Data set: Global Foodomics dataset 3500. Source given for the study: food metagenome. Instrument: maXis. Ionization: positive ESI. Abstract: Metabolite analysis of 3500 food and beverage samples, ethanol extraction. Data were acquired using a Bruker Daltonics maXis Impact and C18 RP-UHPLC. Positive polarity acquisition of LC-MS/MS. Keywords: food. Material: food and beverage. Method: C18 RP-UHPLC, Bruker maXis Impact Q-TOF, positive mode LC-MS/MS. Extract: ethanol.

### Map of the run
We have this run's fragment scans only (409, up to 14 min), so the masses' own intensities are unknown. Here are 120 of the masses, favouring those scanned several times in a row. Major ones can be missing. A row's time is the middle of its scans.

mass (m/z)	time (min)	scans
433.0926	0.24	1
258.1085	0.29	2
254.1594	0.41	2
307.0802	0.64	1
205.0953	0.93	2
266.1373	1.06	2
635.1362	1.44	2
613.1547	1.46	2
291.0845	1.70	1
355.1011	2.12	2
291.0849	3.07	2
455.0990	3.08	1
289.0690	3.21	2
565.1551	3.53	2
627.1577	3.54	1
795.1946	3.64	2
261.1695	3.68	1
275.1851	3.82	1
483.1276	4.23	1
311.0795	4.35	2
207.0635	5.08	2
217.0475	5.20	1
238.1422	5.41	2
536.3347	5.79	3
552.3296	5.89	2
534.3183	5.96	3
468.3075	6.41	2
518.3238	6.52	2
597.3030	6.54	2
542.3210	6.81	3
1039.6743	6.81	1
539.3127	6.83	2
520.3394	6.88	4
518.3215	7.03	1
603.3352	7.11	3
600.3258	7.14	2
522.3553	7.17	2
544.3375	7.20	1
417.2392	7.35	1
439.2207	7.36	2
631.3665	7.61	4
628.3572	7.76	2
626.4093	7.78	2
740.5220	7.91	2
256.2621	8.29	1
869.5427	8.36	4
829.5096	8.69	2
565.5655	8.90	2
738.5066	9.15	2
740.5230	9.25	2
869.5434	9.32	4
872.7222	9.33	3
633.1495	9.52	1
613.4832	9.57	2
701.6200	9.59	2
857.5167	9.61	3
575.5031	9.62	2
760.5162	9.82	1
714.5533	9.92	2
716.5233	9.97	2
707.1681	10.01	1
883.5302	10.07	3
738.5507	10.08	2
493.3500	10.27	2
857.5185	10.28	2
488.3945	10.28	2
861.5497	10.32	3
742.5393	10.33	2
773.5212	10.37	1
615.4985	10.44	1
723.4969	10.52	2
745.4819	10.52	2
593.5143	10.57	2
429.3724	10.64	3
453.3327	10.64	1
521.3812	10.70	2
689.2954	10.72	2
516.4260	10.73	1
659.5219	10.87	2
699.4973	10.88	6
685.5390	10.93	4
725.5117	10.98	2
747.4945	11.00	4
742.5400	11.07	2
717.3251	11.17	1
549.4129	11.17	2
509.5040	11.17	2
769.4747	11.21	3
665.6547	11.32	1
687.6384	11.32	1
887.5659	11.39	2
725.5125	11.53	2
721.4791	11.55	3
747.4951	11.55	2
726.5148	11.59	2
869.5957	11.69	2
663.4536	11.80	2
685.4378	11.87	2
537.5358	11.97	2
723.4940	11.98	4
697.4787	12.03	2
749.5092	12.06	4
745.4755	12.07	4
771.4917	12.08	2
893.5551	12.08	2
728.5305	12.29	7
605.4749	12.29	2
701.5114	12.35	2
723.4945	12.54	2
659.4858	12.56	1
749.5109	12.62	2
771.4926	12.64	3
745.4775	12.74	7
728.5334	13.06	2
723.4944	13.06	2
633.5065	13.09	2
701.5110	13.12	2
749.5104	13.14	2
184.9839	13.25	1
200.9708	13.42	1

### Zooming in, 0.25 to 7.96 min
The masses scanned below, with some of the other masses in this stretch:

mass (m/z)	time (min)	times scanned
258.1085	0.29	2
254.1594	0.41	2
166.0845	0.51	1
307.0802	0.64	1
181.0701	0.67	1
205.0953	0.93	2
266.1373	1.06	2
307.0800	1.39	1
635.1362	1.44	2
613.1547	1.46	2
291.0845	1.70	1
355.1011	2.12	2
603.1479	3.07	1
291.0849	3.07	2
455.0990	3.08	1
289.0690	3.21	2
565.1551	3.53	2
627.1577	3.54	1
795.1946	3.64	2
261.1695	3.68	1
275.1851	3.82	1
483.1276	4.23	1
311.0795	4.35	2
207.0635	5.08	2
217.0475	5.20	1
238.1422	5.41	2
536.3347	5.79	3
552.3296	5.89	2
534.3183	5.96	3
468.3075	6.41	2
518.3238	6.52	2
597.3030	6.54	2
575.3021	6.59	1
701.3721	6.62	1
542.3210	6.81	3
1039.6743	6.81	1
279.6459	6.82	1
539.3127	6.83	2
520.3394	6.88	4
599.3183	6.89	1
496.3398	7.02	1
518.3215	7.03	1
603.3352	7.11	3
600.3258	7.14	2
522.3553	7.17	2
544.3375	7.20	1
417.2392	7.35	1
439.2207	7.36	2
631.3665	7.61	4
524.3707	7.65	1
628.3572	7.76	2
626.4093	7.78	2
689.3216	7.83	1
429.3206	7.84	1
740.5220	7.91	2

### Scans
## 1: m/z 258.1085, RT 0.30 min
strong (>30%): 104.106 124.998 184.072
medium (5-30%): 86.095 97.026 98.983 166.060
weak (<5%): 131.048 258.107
[M+H]+ of Glycero-3-phosphocholine (C8H20NO6P); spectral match. C[N+](C)(C)CCOP(=O)([O-])OCC(O)CO. Belongs to Lipids and lipid-like molecules > Glycerophospholipids.

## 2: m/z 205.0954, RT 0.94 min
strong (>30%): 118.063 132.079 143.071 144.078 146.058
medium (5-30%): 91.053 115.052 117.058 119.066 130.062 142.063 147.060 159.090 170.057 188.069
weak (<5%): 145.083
Tryptophan, C11H12N2O2, [M+H]+, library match (level 2). SMILES c12ccccc1[nH]cc2CC(N)C(=O)O Isomers are not excluded. Compound class: Organoheterocyclic compounds > Indoles and derivatives.

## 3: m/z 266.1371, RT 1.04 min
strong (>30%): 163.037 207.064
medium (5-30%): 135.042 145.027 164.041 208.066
[M]+, C14H20NO4, C[N+](C)(C)CCOC(=O)C=Cc1ccc(O)c(O)c1, Caffeoylcholine [level 2] Regioisomers cannot be ruled out by MS2.

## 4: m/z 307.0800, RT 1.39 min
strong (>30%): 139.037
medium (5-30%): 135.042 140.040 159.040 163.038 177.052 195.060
C15H14O7, seen as [M+H]+. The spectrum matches Epigallocatechin, Oc1cc(O)c2c(c1)OC(c1cc(O)c(O)c(O)c1)C(O)C2 (MSI level 2). Belongs to Phenylpropanoids and polyketides / Flavonoids.

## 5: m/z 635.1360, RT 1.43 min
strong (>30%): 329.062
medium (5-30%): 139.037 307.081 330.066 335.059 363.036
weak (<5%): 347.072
Appears at about the same time as scan 4, and together they fit one molecule, C15H14O7, as [M+H]+ there and [2M+Na]+ here. That would make the ion C30H28NaO14+.

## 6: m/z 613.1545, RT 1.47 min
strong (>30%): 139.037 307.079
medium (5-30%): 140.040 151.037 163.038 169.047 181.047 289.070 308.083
Comes out with scan 4, and the two masses fit one molecule, C15H14O7, as [M+H]+ there and [2M+H]+ here. The ion is then C30H29O14+.

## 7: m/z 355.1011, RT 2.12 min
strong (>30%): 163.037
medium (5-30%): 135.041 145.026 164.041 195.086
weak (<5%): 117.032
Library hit: Chlorogenic Acid; C16H18O9; [M+H]+; O=C(C=Cc1ccc(O)c(O)c1)OC1CC(O)(C(=O)O)CC(O)C1O. Alternative with the same formula: Cryptochlorogenic acid (O=C(C=Cc1ccc(O)c(O)c1)OC1C(O)CC(O)(C(=O)O)CC1O). Belongs to Organic oxygen compounds > Organooxygen compounds.

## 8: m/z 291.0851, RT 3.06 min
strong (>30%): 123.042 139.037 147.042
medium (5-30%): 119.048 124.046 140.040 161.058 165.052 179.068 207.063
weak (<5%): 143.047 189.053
epicatechin, C15H14O6, [M+H]+, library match (level 2). SMILES Oc1cc(O)cc2c1CC(O)C(c1ccc(O)c(O)c1)O2 Alternative with the same formula: 3`,4,4`,5,7-Pentahydroxyflavan (Oc1cc(O)c2c(c1)OC(c1ccc(O)c(O)c1)CC2O). Compound class: Flavonoids.

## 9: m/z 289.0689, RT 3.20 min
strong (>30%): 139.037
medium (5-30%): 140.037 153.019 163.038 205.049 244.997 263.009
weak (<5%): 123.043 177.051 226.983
Ion formula C15H13O6+; adduct and structure open. (p = 1.00) Likely class: Flavonoids.

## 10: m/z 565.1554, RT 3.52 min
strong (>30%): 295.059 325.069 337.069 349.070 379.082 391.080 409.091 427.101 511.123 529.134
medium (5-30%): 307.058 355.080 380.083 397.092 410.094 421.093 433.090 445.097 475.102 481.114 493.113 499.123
[M+H]+ of Isoschaftoside (C26H28O14); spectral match. C1(O)C(O)C(CO)OC(c2c(O)c(C3OCC(O)C(O)C3O)c(O)c3c(=O)cc(-c4ccc(O)cc4)oc23)C1O Isomers are not excluded. Class: Phenylpropanoids and polyketides / Flavonoids.

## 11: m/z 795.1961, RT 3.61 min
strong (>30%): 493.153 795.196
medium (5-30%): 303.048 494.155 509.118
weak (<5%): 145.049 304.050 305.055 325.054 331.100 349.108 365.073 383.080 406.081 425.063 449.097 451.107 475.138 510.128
Likely formula C33H40O21 ([M+Na]+, ion C33H40NaO21+). (p = 0.95). Likely class: Flavonoids.
Chance of each structure for C33H40O21 [M+Na]+:
  quercetin-3-O-glc-1-3-rham-1-6-glucoside, CC1OC(OCC2OC(Oc3c(-c4ccc(O)c(O)c4)oc4cc(O)cc(O)c4c3=O)C(O)C(O)C2O)C(O)C(OC2OC(CO)C(O)C(O)C2O)C1O: 0.11
  Quercetin 3-O-glucosylrutinoside, CC1OC(OCC2OC(Oc3c(-c4ccc(O)c(O)c4)oc4cc(O)cc(O)c4c3=O)C(O)C(O)C2O)C(O)C(O)C1OC1OC(CO)C(O)C(O)C1O: 0.04
  none of these: 0.85

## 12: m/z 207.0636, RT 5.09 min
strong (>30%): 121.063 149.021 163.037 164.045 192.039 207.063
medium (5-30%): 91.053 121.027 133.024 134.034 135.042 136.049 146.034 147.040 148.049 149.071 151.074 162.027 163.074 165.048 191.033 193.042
C11H10O4, seen as [M+H]+. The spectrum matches Citropten, COc1cc(OC)c2ccc(=O)oc2c1 (MSI level 2). A positional isomer or stereoisomer could give the same spectrum. Belongs to Phenylpropanoids and polyketides > Coumarins and derivatives.

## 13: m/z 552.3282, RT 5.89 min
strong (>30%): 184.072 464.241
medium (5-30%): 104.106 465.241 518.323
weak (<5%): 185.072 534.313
Likely formula C26H50NO9P ([M+H]+, ion C26H51NO9P+). (p = 0.98) Likely class: Glycerophospholipids.

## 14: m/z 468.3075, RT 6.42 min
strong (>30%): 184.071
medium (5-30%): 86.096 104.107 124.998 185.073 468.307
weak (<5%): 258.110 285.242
Lipid: LPC 14:0 (C22H46NO7P, [M+H]+). The spectrum gives chain length, not branching or attachment site.

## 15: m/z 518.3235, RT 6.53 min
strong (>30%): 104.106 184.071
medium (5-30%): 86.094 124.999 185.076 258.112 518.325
Level 3: LPC 18:3 | C26H48NO7P | [M+H]+.

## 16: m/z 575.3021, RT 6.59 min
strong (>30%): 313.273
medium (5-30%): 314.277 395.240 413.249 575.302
Ranked ion formulas (unconfirmed): C28H47O12+ 0.19.

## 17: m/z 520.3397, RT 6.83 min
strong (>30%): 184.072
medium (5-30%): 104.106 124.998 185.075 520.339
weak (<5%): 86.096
LPC 18:2, C26H50NO7P, [M+H]+; lysophosphatidylcholine by its class-specific fragments. The chain is known only by its carbons and double bonds.

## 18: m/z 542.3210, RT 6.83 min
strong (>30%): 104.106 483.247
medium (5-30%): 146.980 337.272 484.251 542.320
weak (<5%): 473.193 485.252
Appears at about the same time as scan 17, and together they fit one molecule, C26H50NO7P, as [M+H]+ there and [M+Na]+ here. So this ion is probably C26H50NNaO7P+.

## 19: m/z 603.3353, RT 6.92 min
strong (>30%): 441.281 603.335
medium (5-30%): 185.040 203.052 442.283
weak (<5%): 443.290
Likely formula C28H52O12 ([M+Na]+, ion C28H52NaO12+). (p = 0.97)

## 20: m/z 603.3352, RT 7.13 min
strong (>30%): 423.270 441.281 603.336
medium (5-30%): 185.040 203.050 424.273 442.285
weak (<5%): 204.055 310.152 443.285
Likely formula C28H52O12 ([M+Na]+, ion C28H52NaO12+). (p = 0.96)

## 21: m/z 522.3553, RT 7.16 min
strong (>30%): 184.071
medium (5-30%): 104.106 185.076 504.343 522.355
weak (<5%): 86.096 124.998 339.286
Lipid: LPC 18:1 (C26H52NO7P, [M+H]+).

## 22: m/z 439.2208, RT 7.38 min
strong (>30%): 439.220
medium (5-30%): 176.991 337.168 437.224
Best ion formula, uncertain: C21H37NaO6P+. (p = 0.64).
Chance of each structure for C21H37O6P [M+Na]+:
  CPA(18:2(9Z,12Z)/0:0), CCCCCC=CCC=CCCCCCCCC(=O)OCC1COP(=O)(O)O1: 0.22
  none of these: 0.78

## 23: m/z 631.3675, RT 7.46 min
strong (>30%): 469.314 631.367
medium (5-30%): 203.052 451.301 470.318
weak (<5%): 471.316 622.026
Likely formula C30H56O12 ([M+Na]+, ion C30H56NaO12+). (p = 0.98)

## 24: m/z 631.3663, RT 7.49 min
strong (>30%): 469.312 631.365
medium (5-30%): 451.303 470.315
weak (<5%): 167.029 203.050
Likely formula C30H56O12 ([M+Na]+, ion C30H56NaO12+). (p = 0.97)

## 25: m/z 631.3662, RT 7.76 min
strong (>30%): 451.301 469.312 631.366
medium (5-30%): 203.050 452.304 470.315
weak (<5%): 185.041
Likely formula C30H56O12 ([M+Na]+, ion C30H56NaO12+). (p = 0.97)

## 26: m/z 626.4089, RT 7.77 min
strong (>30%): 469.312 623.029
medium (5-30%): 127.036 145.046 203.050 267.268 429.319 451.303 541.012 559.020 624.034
Ion formula C30H60NO12+; adduct and structure open. A better scan would help confirm this. Much of the strong signal is not assigned to this ion.

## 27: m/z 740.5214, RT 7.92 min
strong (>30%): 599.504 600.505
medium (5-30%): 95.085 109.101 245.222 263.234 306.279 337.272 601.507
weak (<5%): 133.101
Fragments are those of a phosphatidylethanolamine. Mass fits PE 36:4, C41H74NO8P, as [M+H]+. Sum composition; the individual chains are not resolved.

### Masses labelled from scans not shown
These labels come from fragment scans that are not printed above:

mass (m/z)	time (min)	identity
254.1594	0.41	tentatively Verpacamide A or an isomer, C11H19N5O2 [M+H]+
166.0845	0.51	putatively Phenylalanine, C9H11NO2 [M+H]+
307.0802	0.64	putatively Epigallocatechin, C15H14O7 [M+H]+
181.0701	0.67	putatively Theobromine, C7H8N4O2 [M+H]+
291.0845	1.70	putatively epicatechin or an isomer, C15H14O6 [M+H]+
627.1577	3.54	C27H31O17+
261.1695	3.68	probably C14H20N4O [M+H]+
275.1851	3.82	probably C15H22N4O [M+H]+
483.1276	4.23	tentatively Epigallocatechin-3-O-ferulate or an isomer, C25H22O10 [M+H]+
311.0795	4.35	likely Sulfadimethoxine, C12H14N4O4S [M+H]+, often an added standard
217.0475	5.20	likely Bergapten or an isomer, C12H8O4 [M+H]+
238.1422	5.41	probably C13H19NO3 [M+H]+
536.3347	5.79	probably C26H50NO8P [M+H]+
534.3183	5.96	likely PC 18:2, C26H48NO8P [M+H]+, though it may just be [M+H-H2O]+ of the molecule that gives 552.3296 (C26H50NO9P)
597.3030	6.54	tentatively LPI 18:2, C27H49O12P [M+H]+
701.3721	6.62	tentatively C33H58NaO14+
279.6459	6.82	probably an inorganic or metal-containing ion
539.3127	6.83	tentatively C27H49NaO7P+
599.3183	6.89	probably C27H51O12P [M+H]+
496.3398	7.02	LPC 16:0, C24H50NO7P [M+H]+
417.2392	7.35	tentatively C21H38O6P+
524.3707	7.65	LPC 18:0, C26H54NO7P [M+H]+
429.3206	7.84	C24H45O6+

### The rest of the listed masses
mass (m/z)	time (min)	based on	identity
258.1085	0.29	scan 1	putatively Glycero-3-phosphocholine, C8H20NO6P [M+H]+
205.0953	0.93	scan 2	putatively Tryptophan, C11H12N2O2 [M+H]+
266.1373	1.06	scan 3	putatively Caffeoylcholine, C14H20NO4 [M]+
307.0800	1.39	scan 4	putatively Epigallocatechin, C15H14O7 [M+H]+
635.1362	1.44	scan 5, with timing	probably [2M+Na]+ of the molecule that gives 307.0800 (putatively Epigallocatechin)
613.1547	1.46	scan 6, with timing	probably [2M+H]+ of the molecule that gives 307.0800 (putatively Epigallocatechin)
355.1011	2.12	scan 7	putatively Chlorogenic Acid or an isomer, C16H18O9 [M+H]+
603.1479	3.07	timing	probably [2M+Na]+ of the molecule that gives 291.0849 (putatively epicatechin or an isomer)
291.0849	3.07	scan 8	putatively epicatechin or an isomer, C15H14O6 [M+H]+
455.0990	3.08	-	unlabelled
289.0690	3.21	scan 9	C15H13O6+
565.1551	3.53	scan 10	putatively Isoschaftoside, C26H28O14 [M+H]+
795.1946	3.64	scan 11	probably C33H40O21 [M+Na]+
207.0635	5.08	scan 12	putatively Citropten, C11H10O4 [M+H]+
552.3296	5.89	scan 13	probably C26H50NO9P [M+H]+
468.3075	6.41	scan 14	LPC 14:0, C22H46NO7P [M+H]+
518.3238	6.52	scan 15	LPC 18:3, C26H48NO7P [M+H]+
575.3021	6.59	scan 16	unlabelled
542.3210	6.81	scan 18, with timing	probably [M+Na]+ of the molecule that gives 520.3394 (LPC 18:2)
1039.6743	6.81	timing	probably [2M+H]+ of the molecule that gives 520.3394 (LPC 18:2)
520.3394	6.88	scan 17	LPC 18:2, C26H50NO7P [M+H]+
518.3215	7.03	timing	probably [M+Na]+ of the molecule that gives 496.3398 (LPC 16:0)
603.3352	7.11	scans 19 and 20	probably C28H52O12 [M+Na]+
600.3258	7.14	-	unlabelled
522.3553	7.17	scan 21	LPC 18:1, C26H52NO7P [M+H]+
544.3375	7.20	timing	probably [M+Na]+ of the molecule that gives 522.3553 (LPC 18:1)
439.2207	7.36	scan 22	tentatively C21H37NaO6P+
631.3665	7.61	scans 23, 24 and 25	probably C30H56O12 [M+Na]+
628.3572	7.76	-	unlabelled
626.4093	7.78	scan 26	probably C30H60NO12+ (the spectrum may be mixed)
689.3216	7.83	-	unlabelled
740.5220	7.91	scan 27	PE 36:4, C41H74NO8P [M+H]+

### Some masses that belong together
- At 1.39 min, 3 masses probably come from one molecule, putatively Epigallocatechin (C15H14O7): 307.0800 [M+H]+, 613.1547 [2M+H]+ and 635.1362 [2M+Na]+.
- At 3.07 min, 2 masses probably come from one molecule, putatively epicatechin or an isomer (C15H14O6): 291.0849 [M+H]+ and 603.1479 [2M+Na]+.
- At 6.88 min, 3 masses probably come from one molecule, LPC 18:2 (C26H50NO7P): 520.3394 [M+H]+, 542.3210 [M+Na]+ and 1039.6743 [2M+H]+.
- At 7.02 min, 2 masses probably come from one molecule, LPC 16:0 (C24H50NO7P): 496.3398 [M+H]+ and 518.3215 [M+Na]+.
- At 7.17 min, 2 masses probably come from one molecule, LPC 18:1 (C26H52NO7P): 522.3553 [M+H]+ and 544.3375 [M+Na]+.